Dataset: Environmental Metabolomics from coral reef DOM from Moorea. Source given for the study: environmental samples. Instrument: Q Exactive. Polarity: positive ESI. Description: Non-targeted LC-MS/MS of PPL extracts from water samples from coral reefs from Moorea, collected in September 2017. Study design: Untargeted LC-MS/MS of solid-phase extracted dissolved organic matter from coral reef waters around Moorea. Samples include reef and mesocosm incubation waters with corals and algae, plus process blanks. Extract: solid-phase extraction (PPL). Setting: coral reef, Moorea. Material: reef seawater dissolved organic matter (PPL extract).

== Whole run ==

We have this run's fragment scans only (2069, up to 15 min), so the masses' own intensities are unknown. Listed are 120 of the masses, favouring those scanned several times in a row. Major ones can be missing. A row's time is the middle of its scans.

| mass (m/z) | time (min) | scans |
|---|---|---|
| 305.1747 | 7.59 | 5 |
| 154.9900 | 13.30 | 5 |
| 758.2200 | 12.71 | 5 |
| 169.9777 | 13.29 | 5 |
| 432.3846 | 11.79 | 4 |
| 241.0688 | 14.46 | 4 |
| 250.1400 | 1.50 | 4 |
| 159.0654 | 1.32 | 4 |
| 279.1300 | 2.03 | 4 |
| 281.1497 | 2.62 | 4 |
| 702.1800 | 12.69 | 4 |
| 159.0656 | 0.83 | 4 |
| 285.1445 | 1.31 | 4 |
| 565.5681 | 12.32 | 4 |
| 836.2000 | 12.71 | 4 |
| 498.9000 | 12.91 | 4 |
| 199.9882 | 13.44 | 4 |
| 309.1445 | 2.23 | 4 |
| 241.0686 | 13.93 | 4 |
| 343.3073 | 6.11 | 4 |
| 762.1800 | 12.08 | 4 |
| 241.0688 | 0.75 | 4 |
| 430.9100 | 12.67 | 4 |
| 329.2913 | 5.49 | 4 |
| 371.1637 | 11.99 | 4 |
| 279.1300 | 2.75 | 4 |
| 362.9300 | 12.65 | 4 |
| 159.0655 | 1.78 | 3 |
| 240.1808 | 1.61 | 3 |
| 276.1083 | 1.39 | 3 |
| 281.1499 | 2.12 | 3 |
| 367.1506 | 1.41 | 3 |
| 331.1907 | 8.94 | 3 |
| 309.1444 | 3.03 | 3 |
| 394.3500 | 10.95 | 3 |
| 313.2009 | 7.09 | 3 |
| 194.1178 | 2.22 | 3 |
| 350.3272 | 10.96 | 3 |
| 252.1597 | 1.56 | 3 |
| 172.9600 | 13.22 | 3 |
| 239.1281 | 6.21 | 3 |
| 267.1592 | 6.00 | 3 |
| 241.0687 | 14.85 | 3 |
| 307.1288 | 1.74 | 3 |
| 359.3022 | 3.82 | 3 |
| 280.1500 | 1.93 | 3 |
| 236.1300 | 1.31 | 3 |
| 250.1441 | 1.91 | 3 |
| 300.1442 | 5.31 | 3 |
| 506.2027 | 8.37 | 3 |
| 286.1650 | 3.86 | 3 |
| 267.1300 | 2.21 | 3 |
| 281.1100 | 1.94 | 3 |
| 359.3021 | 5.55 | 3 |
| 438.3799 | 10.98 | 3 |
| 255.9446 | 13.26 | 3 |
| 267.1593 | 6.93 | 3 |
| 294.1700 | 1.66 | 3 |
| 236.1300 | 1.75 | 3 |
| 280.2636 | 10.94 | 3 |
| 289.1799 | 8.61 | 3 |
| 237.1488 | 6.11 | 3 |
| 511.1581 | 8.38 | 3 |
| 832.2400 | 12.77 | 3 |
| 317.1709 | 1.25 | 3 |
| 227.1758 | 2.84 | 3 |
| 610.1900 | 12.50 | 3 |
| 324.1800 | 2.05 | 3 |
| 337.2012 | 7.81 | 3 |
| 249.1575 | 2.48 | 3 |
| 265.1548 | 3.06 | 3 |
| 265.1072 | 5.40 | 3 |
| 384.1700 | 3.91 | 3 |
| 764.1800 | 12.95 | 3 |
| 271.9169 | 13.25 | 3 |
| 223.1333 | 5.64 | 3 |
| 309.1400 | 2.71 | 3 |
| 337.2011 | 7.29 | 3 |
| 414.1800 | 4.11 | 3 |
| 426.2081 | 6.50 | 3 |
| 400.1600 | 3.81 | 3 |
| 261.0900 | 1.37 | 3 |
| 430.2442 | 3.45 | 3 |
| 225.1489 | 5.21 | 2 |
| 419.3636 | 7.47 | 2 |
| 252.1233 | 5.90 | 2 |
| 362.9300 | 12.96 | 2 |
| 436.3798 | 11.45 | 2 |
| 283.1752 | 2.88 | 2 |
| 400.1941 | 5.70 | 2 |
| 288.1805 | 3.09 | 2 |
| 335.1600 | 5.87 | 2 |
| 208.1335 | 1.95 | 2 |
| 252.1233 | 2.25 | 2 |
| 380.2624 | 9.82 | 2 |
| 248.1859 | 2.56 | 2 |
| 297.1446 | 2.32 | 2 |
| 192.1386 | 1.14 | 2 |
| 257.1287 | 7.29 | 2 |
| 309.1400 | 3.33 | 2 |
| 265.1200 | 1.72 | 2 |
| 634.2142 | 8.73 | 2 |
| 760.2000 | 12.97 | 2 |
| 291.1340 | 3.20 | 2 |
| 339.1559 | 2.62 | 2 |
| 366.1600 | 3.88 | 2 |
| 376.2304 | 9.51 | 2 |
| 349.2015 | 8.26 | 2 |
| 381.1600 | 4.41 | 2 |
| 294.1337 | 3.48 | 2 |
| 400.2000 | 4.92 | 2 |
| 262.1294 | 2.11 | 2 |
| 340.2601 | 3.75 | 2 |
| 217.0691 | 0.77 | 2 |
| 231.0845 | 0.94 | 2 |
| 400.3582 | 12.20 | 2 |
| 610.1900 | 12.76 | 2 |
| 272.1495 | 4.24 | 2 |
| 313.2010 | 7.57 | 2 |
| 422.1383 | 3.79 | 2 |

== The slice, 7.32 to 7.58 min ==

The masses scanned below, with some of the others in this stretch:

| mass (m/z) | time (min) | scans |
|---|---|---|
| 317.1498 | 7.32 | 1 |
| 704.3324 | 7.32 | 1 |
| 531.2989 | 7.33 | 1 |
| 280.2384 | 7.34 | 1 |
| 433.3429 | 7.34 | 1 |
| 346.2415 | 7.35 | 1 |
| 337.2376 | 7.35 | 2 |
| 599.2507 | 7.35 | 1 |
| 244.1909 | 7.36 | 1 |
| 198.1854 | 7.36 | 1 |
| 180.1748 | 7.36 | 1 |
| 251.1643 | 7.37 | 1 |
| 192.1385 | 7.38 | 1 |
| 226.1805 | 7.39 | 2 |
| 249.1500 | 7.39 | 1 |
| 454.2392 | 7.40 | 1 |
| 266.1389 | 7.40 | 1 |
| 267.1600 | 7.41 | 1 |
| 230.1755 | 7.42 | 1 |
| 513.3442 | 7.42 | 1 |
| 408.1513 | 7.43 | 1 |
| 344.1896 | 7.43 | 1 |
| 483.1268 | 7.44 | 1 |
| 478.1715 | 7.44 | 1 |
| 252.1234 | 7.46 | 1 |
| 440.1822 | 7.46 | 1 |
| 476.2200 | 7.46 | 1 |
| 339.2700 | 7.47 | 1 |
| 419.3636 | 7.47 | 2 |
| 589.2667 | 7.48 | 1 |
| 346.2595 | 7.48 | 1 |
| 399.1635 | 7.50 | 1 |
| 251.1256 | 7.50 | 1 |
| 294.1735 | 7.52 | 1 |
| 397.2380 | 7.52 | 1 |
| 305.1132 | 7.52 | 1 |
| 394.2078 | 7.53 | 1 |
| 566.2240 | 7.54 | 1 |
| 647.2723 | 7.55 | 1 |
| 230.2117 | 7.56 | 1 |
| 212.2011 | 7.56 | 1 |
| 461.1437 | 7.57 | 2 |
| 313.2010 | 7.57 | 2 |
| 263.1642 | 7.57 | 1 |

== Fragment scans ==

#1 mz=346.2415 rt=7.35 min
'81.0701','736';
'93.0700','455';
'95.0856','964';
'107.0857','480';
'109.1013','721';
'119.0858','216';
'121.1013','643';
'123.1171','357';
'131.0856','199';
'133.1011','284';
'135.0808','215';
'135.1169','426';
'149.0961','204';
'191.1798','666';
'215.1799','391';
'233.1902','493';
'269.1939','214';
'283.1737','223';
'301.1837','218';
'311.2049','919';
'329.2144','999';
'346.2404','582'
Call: Likely formula C18H32O3S ([M+NH4]+, ion C18H36NO3S+).
Assigned peaks:
81.0701 = C6H9+
93.0700 = C7H9+
95.0856 = C7H11+
107.0857 = C8H11+
109.1013 = C8H13+
119.0858 = C9H11+
121.1013 = C9H13+
123.1171 = C9H15+
131.0856 = C10H11+
133.1011 = C10H13+
135.0808 = C9H11O+
135.1169 = C10H15+
149.0961 = C10H13O+
191.1798 = C14H23+
215.1799 = C16H23+
233.1902 = C16H25O+
269.1939 = C16H29OS+ (C2H7NO2 lost)
283.1737 = C16H27O2S+
301.1837 = C16H29O3S+ (C2H7N lost)
311.2049 = C18H31O2S+ (H2O + NH3 lost)
329.2144 = C18H33O3S+ (NH3 lost)
346.2404 = C18H36NO3S+ (precursor)

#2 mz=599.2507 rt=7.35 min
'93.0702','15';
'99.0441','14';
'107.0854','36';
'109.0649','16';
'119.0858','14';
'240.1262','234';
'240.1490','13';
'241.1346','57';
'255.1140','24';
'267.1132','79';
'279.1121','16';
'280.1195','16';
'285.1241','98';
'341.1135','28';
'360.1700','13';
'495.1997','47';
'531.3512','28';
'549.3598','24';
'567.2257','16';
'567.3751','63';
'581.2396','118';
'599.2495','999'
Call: Likely formula C33H34N4O7 ([M+H]+, ion C33H35N4O7+). Likely class: Tetrapyrroles and derivatives.
Assigned peaks:
93.0702 = C7H9+
99.0441 = C5H7O2+
107.0854 = C8H11+
109.0649 = C7H9O+
119.0858 = C9H11+
240.1262 = C15H16N2O+•
240.1490 = C15H18N3+
241.1346 = C15H17N2O+
255.1140 = C15H15N2O2+
267.1132 = C16H15N2O2+
285.1241 = C16H17N2O3+
341.1135 = C18H17N2O5+
495.1997 = C26H29N3O7+•
567.2257 = C32H31N4O6+ (CH4O lost)
581.2396 = C33H33N4O6+ (H2O lost)
599.2495 = C33H35N4O7+ (precursor)
Structure candidates for C33H34N4O7 [M+H]+, most likely first:
C=CC1=C(C)C(=Cc2[nH]c(C(=O)c3[nH]c(C=C4NC(=O)C(C)=C4CCC(=O)O)c(CCC(=O)O)c3C)c(C)c2C=C)NC1=O (0.09)
C=CC1=C(C)C(=O)NC1=Cc1[nH]c(C(=O)c2[nH]c(C=C3NC(=O)C(C)=C3CCC(=O)O)c(CCC(=O)O)c2C)c(C=C)c1C (0.09)
C=CC1=C(C)C(=Cc2[nH]c(C(=O)c3[nH]c(C=C4NC(=O)C(C)=C4C=C)c(C)c3CCC(=O)O)c(CCC(=O)O)c2C)NC1=O (0.03)
not listed (0.79)

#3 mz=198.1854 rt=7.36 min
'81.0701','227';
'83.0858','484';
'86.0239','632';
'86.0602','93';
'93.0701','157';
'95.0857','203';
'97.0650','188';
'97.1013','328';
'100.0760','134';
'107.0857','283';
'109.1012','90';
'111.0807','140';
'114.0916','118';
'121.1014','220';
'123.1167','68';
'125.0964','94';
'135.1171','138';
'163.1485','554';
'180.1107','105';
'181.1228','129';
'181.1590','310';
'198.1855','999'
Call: The ion is C12H24NO+.
Assigned peaks:
81.0701 = C6H9+ (C6H15NO lost)
83.0858 = C6H11+ (C6H13NO lost)
86.0602 = C4H8NO+ (C8H16 lost)
93.0701 = C7H9+
95.0857 = C7H11+ (C5H13NO lost)
97.0650 = C6H9O+ (C6H15N lost)
97.1013 = C7H13+ (C5H11NO lost)
100.0760 = C5H10NO+ (C7H14 lost)
107.0857 = C8H11+
109.1012 = C8H13+ (C4H11NO lost)
111.0807 = C7H11O+ (C5H13N lost)
114.0916 = C6H12NO+ (C6H12 lost)
121.1014 = C9H13+
123.1167 = C9H15+ (C3H9NO lost)
125.0964 = C8H13O+ (C4H11N lost)
135.1171 = C10H15+
163.1485 = C12H19+ (H2O + NH3 lost)
181.1590 = C12H21O+ (NH3 lost)
198.1855 = C12H24NO+ (precursor)

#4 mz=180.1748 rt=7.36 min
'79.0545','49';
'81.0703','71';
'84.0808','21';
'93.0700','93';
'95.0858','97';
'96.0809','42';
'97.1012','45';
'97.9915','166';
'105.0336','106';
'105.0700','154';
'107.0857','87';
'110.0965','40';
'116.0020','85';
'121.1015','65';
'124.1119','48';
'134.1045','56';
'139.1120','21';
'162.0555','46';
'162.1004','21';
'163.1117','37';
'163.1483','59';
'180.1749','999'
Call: The ion is C12H22N+. Possibly formed in the source.

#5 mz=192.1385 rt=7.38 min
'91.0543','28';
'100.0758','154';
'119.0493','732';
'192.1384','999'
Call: [M+H]+ of C12H17NO; best candidate, uncertain: DEET, CCN(CC)C(=O)c1cccc(C)c1. Likely class: Benzene and substituted derivatives.
Assigned peaks:
100.0758 = C5H10NO+ (C7H8 lost)
119.0493 = C8H7O+ (C4H11N lost)
192.1384 = C12H18NO+ (precursor)
Structure candidates for C12H17NO [M+H]+, most likely first:
DEET, CCN(CC)C(=O)c1cccc(C)c1 (0.52)
not listed (0.48)

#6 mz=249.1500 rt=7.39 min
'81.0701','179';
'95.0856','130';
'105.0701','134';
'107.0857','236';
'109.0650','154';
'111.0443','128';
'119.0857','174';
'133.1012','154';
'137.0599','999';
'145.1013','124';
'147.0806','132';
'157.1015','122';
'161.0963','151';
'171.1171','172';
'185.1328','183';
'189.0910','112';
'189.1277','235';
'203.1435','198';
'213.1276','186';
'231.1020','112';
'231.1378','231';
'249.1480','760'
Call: Likely formula C15H20O3 ([M+H]+, ion C15H21O3+).
Assigned peaks:
81.0701 = C6H9+ (C9H12O3 lost)
95.0856 = C7H11+ (C8H10O3 lost)
105.0701 = C8H9+ (C7H12O3 lost)
107.0857 = C8H11+ (C7H10O3 lost)
109.0650 = C7H9O+ (C8H12O2 lost)
111.0443 = C6H7O2+ (C9H14O lost)
119.0857 = C9H11+ (C6H10O3 lost)
133.1012 = C10H13+ (C5H8O3 lost)
137.0599 = C8H9O2+ (C7H12O lost)
145.1013 = C11H13+ (C4H8O3 lost)
147.0806 = C10H11O+ (C5H10O2 lost)
157.1015 = C12H13+ (C3H8O3 lost)
161.0963 = C11H13O+ (C4H8O2 lost)
171.1171 = C13H15+ (C2H6O3 lost)
185.1328 = C14H17+ (CH2O2 + H2O lost)
189.0910 = C12H13O2+ (C3H8O lost)
189.1277 = C13H17O+ (C2H4O2 lost)
203.1435 = C14H19O+ (CH2O2 lost)
213.1276 = C15H17O+ (2 H2O lost)
231.1378 = C15H19O2+ (H2O lost)
249.1480 = C15H21O3+ (precursor)

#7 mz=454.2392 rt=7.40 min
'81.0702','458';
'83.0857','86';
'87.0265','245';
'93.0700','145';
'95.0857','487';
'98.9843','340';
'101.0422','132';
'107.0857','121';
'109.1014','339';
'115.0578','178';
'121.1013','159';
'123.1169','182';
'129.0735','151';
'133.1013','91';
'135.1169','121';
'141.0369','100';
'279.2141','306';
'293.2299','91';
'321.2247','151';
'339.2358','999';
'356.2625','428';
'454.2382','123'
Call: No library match. No formula scored well. Neutral losses: H3PO4 to 356.2625. By mass alone: 135.1169 C10H15+, 133.1013 C10H13+, 123.1169 C9H15+, 121.1013 C9H13+, 109.1014 C8H13+, 107.0857 C8H11+, 95.0857 C7H11+, 93.0700 C7H9+, 83.0857 C6H11+, 81.0702 C6H9+.

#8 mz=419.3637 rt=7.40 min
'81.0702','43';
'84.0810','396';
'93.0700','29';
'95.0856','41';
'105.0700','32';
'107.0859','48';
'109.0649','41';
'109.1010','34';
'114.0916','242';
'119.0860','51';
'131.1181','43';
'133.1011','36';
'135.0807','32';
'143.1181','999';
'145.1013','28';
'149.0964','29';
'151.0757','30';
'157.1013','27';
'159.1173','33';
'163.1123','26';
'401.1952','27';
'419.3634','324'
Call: Ion formula probably C26H47N2O2+.
Assigned peaks:
81.0702 = C6H9+
84.0810 = C5H10N+
95.0856 = C7H11+
107.0859 = C8H11+
109.0649 = C7H9O+
114.0916 = C6H12NO+
119.0860 = C9H11+
131.1181 = C6H15N2O+
143.1181 = C7H15N2O+
419.3634 = C26H47N2O2+ (precursor)

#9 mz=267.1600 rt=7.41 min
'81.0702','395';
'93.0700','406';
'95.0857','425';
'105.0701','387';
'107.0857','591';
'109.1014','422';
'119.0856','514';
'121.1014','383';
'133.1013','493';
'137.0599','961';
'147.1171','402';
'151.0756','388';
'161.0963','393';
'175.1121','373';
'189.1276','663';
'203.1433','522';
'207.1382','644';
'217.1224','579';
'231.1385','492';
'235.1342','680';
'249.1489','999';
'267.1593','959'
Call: The ion is C15H23O4+.
Assigned peaks:
81.0702 = C6H9+ (C9H14O4 lost)
93.0700 = C7H9+ (C8H14O4 lost)
95.0857 = C7H11+ (C8H12O4 lost)
105.0701 = C8H9+ (C7H14O4 lost)
107.0857 = C8H11+ (C7H12O4 lost)
109.1014 = C8H13+ (C7H10O4 lost)
119.0856 = C9H11+ (C6H12O4 lost)
121.1014 = C9H13+ (C6H10O4 lost)
133.1013 = C10H13+ (C5H10O4 lost)
137.0599 = C8H9O2+ (C7H14O2 lost)
147.1171 = C11H15+ (C4H8O4 lost)
151.0756 = C9H11O2+ (C6H12O2 lost)
161.0963 = C11H13O+ (C4H10O3 lost)
175.1121 = C12H15O+ (C3H8O3 lost)
189.1276 = C13H17O+ (C2H6O3 lost)
203.1433 = C14H19O+ (CH2O2 + H2O lost)
207.1382 = C13H19O2+ (C2H4O2 lost)
217.1224 = C14H17O2+
231.1385 = C15H19O2+ (2 H2O lost)
235.1342 = C14H19O3+ (CH4O lost)
249.1489 = C15H21O3+ (H2O lost)
267.1593 = C15H23O4+ (precursor)

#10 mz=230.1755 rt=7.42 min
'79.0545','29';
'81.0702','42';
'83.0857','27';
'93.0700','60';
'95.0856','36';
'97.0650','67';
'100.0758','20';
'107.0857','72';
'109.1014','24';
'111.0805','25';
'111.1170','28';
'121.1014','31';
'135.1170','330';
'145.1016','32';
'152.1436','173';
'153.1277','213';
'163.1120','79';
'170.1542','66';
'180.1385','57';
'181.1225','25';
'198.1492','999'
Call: Likely formula C12H23NO3 ([M+H]+, ion C12H24NO3+). Likely class: Fatty Acyls.
Assigned peaks:
81.0702 = C6H9+ (C6H15NO3 lost)
93.0700 = C7H9+
97.0650 = C6H9O+ (C6H15NO2 lost)
107.0857 = C8H11+
135.1170 = C10H15+
152.1436 = C10H18N+ (C2H6O3 lost)
153.1277 = C10H17O+ (C2H7NO2 lost)
163.1120 = C11H15O+
170.1542 = C10H20NO+ (C2H4O2 lost)
180.1385 = C11H18NO+
198.1492 = C11H20NO2+ (CH4O lost)

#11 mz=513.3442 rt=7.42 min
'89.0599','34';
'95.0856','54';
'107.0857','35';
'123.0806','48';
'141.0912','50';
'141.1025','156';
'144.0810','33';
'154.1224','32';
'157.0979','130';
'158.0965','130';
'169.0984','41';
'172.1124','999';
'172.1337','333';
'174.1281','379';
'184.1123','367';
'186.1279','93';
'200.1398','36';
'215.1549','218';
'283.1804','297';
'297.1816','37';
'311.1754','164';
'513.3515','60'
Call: Likely formula C29H44N4O4 ([M+H]+, ion C29H45N4O4+).
Assigned peaks:
95.0856 = C7H11+
123.0806 = C8H11O+
141.0912 = C8H13O2+
141.1025 = C7H13N2O+
157.0979 = C7H13N2O2+
158.0965 = C11H12N+
169.0984 = C8H13N2O2+
172.1124 = C12H14N+
172.1337 = C9H18NO2+
174.1281 = C12H16N+
184.1123 = C13H14N+
186.1279 = C13H16N+
215.1549 = C14H19N2+
283.1804 = C18H23N2O+
311.1754 = C19H23N2O2+
Structure candidates for C29H44N4O4 [M+H]+, most likely first:
Hemiasterlin C, CNC(C(=O)NC(C(=O)N(C)C(C=C(C)C(=O)O)C(C)C)C(C)C)C(C)(C)c1cn(C)c2ccccc12 (0.38)
CNC(C(=O)NC(C(=O)NC(C=C(C)C(=O)O)C(C)C)C(C)(C)C)C(C)(C)c1cn(C)c2ccccc12 (0.15)
CNC(C(=O)NC(C(=O)N(C)C(C=C(C)C(=O)O)C(C)C)C(C)(C)C)C(C)(C)c1c[nH]c2ccccc12 (0.08)
CC(=CC(C(C)C)N(C)C(=O)C(NC(=O)C(N)C(C)(C)c1cn(C)c2ccccc12)C(C)(C)C)C(=O)O (0.04)
not listed (0.35)

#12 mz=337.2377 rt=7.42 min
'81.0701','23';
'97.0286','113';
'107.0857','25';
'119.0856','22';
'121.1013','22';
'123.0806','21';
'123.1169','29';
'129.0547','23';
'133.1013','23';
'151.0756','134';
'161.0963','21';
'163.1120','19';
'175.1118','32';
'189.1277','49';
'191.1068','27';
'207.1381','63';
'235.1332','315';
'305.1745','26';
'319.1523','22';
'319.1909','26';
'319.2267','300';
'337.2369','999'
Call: The ion is C20H33O4+.
Assigned peaks:
81.0701 = C6H9+
97.0286 = C5H5O2+
107.0857 = C8H11+
119.0856 = C9H11+
121.1013 = C9H13+
123.0806 = C8H11O+
123.1169 = C9H15+
129.0547 = C6H9O3+
133.1013 = C10H13+
151.0756 = C9H11O2+ (C11H22O2 lost)
161.0963 = C11H13O+ (C9H20O3 lost)
163.1120 = C11H15O+ (C9H18O3 lost)
175.1118 = C12H15O+ (C8H18O3 lost)
189.1277 = C13H17O+ (C7H16O3 lost)
191.1068 = C12H15O2+ (C8H18O2 lost)
207.1381 = C13H19O2+ (C7H14O2 lost)
235.1332 = C14H19O3+ (C6H14O lost)
319.2267 = C20H31O3+ (H2O lost)
337.2369 = C20H33O4+ (precursor)

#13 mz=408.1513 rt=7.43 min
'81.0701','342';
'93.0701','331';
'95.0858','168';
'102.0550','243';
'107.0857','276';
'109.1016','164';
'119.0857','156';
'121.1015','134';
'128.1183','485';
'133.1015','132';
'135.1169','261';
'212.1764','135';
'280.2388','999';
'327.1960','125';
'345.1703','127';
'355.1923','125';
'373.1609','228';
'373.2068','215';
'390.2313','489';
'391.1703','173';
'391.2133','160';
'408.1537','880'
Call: Ion formula probably C17H30NO6S2+.

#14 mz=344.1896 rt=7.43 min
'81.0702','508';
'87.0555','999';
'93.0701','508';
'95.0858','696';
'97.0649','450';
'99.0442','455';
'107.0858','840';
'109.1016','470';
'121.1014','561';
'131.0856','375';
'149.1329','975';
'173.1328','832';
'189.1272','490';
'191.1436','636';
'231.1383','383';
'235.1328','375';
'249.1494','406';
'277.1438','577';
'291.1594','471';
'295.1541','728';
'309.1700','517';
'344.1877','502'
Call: Likely formula C17H29NO4S ([M+H]+, ion C17H30NO4S+). This scan alone may not settle the call.
Assigned peaks:
81.0702 = C6H9+
93.0701 = C7H9+
95.0858 = C7H11+
97.0649 = C6H9O+
99.0442 = C5H7O2+
107.0858 = C8H11+
109.1016 = C8H13+
121.1014 = C9H13+
131.0856 = C10H11+
149.1329 = C11H17+ (C6H13NO4S lost)
173.1328 = C13H17+
189.1272 = C13H17O+
191.1436 = C13H19O+ (C4H11NO3S lost)
231.1383 = C15H19O2+
235.1328 = C14H19O3+
249.1494 = C15H21O3+
344.1877 = C17H30NO4S+ (precursor)

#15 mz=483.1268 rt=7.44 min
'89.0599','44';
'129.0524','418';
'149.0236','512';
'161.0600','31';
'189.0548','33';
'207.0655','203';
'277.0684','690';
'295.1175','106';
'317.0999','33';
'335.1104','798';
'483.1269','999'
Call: Likely formula C23H24O10 ([M+Na]+, ion C23H24NaO10+).
Assigned peaks:
89.0599 = C4H9O2+
129.0524 = C4H10NaO3+
149.0236 = C8H5O3+
189.0548 = C11H9O3+
207.0655 = C11H11O4+
277.0684 = C12H14NaO6+
295.1175 = C15H19O6+ (C8H5NaO4 lost)
317.0999 = C15H18NaO6+ (C8H6O4 lost)
335.1104 = C15H20NaO7+ (C8H4O3 lost)
483.1269 = C23H24NaO10+ (precursor)

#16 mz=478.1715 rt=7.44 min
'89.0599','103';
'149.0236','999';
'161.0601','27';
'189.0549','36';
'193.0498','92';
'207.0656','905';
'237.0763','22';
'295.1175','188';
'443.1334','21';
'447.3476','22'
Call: Comes out with scan 15, and the two masses fit one molecule, C23H24O10, as [M+Na]+ there and [M+NH4]+ here. That would make the ion C23H28NO10+.
Assigned peaks:
89.0599 = C4H9O2+
149.0236 = C8H5O3+
193.0498 = C10H9O4+
207.0656 = C11H11O4+
295.1175 = C15H19O6+ (C8H9NO4 lost)

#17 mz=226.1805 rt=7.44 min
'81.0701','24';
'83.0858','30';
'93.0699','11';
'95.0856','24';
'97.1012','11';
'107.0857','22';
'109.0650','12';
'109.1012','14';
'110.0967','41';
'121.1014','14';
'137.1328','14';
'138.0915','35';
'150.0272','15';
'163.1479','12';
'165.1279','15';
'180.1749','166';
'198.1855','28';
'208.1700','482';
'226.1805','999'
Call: Likely formula C13H23NO2 ([M+H]+, ion C13H24NO2+).
Assigned peaks:
81.0701 = C6H9+ (C7H15NO2 lost)
83.0858 = C6H11+ (C7H13NO2 lost)
95.0856 = C7H11+ (C6H13NO2 lost)
107.0857 = C8H11+ (C5H13NO2 lost)
110.0967 = C7H12N+ (C6H12O2 lost)
138.0915 = C8H12NO+ (C5H12O lost)
180.1749 = C12H22N+ (CH2O2 lost)
198.1855 = C12H24NO+ (CO lost)
208.1700 = C13H22NO+ (H2O lost)
226.1805 = C13H24NO2+ (precursor)

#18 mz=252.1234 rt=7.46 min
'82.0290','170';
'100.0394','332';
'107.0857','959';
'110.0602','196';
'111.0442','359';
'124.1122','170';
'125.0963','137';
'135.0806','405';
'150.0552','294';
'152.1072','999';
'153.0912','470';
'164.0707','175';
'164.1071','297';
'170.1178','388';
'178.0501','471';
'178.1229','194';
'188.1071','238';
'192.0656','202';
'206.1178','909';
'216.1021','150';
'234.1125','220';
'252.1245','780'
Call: The ion is C13H18NO4+.
Assigned peaks:
82.0290 = C4H4NO+ (C9H14O3 lost)
100.0394 = C4H6NO2+ (C9H12O2 lost)
107.0857 = C8H11+ (C5H7NO4 lost)
110.0602 = C6H8NO+ (C7H10O3 lost)
111.0442 = C6H7O2+ (C7H11NO2 lost)
124.1122 = C8H14N+ (C5H4O4 lost)
125.0963 = C8H13O+ (C5H5NO3 lost)
135.0806 = C9H11O+ (C4H7NO3 lost)
150.0552 = C8H8NO2+ (C5H10O2 lost)
152.1072 = C9H14NO+ (C4H4O3 lost)
153.0912 = C9H13O2+ (C4H5NO2 lost)
164.0707 = C9H10NO2+ (C4H8O2 lost)
164.1071 = C10H14NO+ (C3H4O3 lost)
170.1178 = C9H16NO2+ (C4H2O2 lost)
178.0501 = C9H8NO3+ (C4H10O lost)
178.1229 = C11H16NO+ (C2H2O3 lost)
188.1071 = C12H14NO+ (CH2O2 + H2O lost)
192.0656 = C10H10NO3+ (C3H8O lost)
206.1178 = C12H16NO2+ (CH2O2 lost)
216.1021 = C13H14NO2+ (2 H2O lost)
234.1125 = C13H16NO3+ (H2O lost)
252.1245 = C13H18NO4+ (precursor)

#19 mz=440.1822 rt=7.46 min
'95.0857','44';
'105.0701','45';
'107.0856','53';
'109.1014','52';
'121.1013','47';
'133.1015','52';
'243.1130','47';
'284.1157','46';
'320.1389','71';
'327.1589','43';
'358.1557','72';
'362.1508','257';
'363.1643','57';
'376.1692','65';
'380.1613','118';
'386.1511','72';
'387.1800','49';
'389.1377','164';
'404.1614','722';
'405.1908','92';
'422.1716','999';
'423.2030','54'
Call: Likely formula C23H25N3O6 ([M+H]+, ion C23H26N3O6+).
Assigned peaks:
95.0857 = C7H11+
105.0701 = C8H9+
107.0856 = C8H11+
109.1014 = C8H13+
121.1013 = C9H13+
133.1015 = C10H13+
243.1130 = C14H15N2O2+ (C9H11NO4 lost)
320.1389 = C19H18N3O2+ (C4H8O4 lost)
327.1589 = C20H23O4+ (C3H3N3O2 lost)
358.1557 = C22H20N3O2+
362.1508 = C21H20N3O3+ (C2H6O3 lost)
380.1613 = C21H22N3O4+ (C2H4O2 lost)
386.1511 = C23H20N3O3+ (3 H2O lost)
389.1377 = C22H19N3O4+•
404.1614 = C23H22N3O4+ (2 H2O lost)
422.1716 = C23H24N3O5+ (H2O lost)

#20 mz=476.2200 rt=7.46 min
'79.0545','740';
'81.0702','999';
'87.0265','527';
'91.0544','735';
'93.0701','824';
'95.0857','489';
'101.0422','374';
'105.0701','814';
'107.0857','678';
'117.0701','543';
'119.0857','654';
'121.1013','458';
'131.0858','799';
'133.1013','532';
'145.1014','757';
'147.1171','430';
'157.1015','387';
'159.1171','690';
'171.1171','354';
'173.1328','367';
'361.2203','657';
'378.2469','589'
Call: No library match. No formula scored well. By mass alone: 173.1328 C13H17+, 171.1171 C13H15+, 159.1171 C12H15+, 157.1015 C12H13+, 147.1171 C11H15+, 145.1014 C11H13+, 133.1013 C10H13+, 131.0858 C10H11+, 121.1013 C9H13+, 119.0857 C9H11+, 117.0701 C9H9+, 107.0857 C8H11+, 105.0701 C8H9+, 95.0857 C7H11+, 93.0701 C7H9+, 91.0544 C7H7+, 81.0702 C6H9+, 79.0545 C6H7+. Often a marker: 91.0544 (benzyl or tropylium); isomers are possible.

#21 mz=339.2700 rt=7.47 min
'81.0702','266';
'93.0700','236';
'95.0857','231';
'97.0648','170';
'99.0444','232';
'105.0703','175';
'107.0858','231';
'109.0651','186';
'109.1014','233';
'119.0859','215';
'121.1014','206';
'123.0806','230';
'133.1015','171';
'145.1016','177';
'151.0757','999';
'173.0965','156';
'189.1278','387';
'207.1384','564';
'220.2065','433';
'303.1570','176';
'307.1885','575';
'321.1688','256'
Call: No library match. No formula scored well. By mass alone: 145.1016 C11H13+, 133.1015 C10H13+, 123.0806 C8H11O+, 121.1014 C9H13+, 119.0859 C9H11+, 109.1014 C8H13+, 109.0651 C7H9O+, 107.0858 C8H11+, 105.0703 C8H9+, 99.0444 C5H7O2+, 97.0648 C6H9O+, 95.0857 C7H11+, 93.0700 C7H9+, 81.0702 C6H9+.

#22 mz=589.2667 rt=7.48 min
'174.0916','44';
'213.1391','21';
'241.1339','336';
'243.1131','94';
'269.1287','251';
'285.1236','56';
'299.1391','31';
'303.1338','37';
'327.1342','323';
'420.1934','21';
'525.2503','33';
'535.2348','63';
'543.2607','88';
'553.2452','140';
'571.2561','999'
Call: Likely formula C32H36N4O7 ([M+H]+, ion C32H37N4O7+). Likely class: Tetrapyrroles and derivatives.
Assigned peaks:
174.0916 = C11H12NO+
241.1339 = C15H17N2O+
243.1131 = C14H15N2O2+
269.1287 = C16H17N2O2+
285.1236 = C16H17N2O3+
327.1342 = C18H19N2O4+
535.2348 = C32H31N4O4+ (3 H2O lost)
543.2607 = C31H35N4O5+ (CH2O2 lost)
553.2452 = C32H33N4O5+ (2 H2O lost)
571.2561 = C32H35N4O6+ (H2O lost)

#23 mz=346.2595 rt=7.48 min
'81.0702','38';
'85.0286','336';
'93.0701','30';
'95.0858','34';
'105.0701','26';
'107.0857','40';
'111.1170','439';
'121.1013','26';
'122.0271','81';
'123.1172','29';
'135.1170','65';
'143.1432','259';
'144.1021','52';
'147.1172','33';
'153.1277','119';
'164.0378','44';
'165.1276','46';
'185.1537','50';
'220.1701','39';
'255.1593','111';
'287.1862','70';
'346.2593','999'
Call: Lipid: CAR 11:0;O (C18H35NO5, [M+H]+).
Assigned peaks:
81.0702 = C6H9+
85.0286 = C4H5O2+
93.0701 = C7H9+
95.0858 = C7H11+
105.0701 = C8H9+
107.0857 = C8H11+
111.1170 = C8H15+
121.1013 = C9H13+
123.1172 = C9H15+
135.1170 = C10H15+
143.1432 = C9H19O+
144.1021 = C7H14NO2+
147.1172 = C11H15+
153.1277 = C10H17O+ (C8H19NO4 lost)
165.1276 = C11H17O+
185.1537 = C11H21O2+ (C7H15NO3 lost)
287.1862 = C15H27O5+ (C3H9N lost)
346.2593 = C18H36NO5+ (precursor)

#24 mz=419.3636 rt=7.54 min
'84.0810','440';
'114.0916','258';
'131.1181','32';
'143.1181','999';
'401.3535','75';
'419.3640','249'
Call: Likely formula C26H46N2O2 ([M+H]+, ion C26H47N2O2+).
Assigned peaks:
84.0810 = C5H10N+
114.0916 = C6H12NO+
143.1181 = C7H15N2O+
401.3535 = C26H45N2O+ (H2O lost)
419.3640 = C26H47N2O2+ (precursor)

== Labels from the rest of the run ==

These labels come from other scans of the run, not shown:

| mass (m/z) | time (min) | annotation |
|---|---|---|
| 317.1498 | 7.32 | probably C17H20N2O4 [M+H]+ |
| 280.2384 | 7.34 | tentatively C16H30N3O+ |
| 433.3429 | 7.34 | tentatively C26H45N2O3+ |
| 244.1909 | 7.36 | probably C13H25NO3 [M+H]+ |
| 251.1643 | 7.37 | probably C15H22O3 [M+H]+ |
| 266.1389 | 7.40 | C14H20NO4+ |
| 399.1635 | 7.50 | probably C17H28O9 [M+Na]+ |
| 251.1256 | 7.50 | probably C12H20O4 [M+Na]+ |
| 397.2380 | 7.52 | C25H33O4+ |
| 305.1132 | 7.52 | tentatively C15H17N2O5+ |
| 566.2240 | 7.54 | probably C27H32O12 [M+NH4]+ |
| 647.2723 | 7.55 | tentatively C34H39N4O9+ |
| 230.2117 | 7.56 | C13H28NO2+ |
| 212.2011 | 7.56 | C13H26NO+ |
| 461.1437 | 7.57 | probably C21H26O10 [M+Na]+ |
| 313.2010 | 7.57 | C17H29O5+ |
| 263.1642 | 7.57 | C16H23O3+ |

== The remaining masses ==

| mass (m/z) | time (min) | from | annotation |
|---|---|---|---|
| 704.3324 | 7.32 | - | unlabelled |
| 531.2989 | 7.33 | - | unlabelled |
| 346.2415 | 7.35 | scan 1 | probably C18H32O3S [M+NH4]+ |
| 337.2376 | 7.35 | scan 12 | C20H33O4+ |
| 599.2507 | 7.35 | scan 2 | probably C33H34N4O7 [M+H]+ |
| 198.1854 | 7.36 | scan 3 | C12H24NO+ |
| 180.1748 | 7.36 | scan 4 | probably C12H22N+ |
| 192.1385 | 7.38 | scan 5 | tentatively DEET, C12H17NO [M+H]+ |
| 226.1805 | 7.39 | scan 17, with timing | probably [M+H-H2O]+ of the molecule that gives 244.1909 (C13H25NO3) |
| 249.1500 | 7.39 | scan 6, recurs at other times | probably C15H20O3 [M+H]+ (perhaps background, or a peak's tail) |
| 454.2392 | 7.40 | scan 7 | unlabelled |
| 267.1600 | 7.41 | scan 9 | C15H23O4+ |
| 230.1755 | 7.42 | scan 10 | probably C12H23NO3 [M+H]+ |
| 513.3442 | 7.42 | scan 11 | probably C29H44N4O4 [M+H]+ |
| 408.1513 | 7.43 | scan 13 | tentatively C17H30NO6S2+ |
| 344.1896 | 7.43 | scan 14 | probably C17H29NO4S [M+H]+ |
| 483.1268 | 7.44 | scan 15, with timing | probably [M+Na]+ of the molecule that gives 478.1715 (C23H24O10) |
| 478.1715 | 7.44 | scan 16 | probably C23H24O10 [M+NH4]+ |
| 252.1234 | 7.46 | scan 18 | C13H18NO4+ |
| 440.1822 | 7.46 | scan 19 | probably C23H25N3O6 [M+H]+ |
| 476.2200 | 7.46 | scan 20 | unlabelled |
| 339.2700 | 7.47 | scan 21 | unlabelled |
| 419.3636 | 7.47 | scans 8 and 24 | probably C26H46N2O2 [M+H]+ |
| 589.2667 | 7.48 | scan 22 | probably C32H36N4O7 [M+H]+ |
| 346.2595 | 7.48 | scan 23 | CAR 11:0;O, C18H35NO5 [M+H]+ |
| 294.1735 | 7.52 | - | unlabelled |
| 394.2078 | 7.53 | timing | probably [M+NH4]+ of the molecule that gives 399.1635 (C17H28O9) |

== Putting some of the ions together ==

- At 7.36 min, 2 masses probably come from one molecule, C13H25NO3: 244.1909 [M+H]+ and 226.1805 [M+H-H2O]+.
- At 7.44 min, 2 masses probably come from one molecule, C23H24O10: 478.1715 [M+NH4]+ and 483.1268 [M+Na]+.
- At 7.50 min, 2 masses probably come from one molecule, C17H28O9: 399.1635 [M+Na]+ and 394.2078 [M+NH4]+.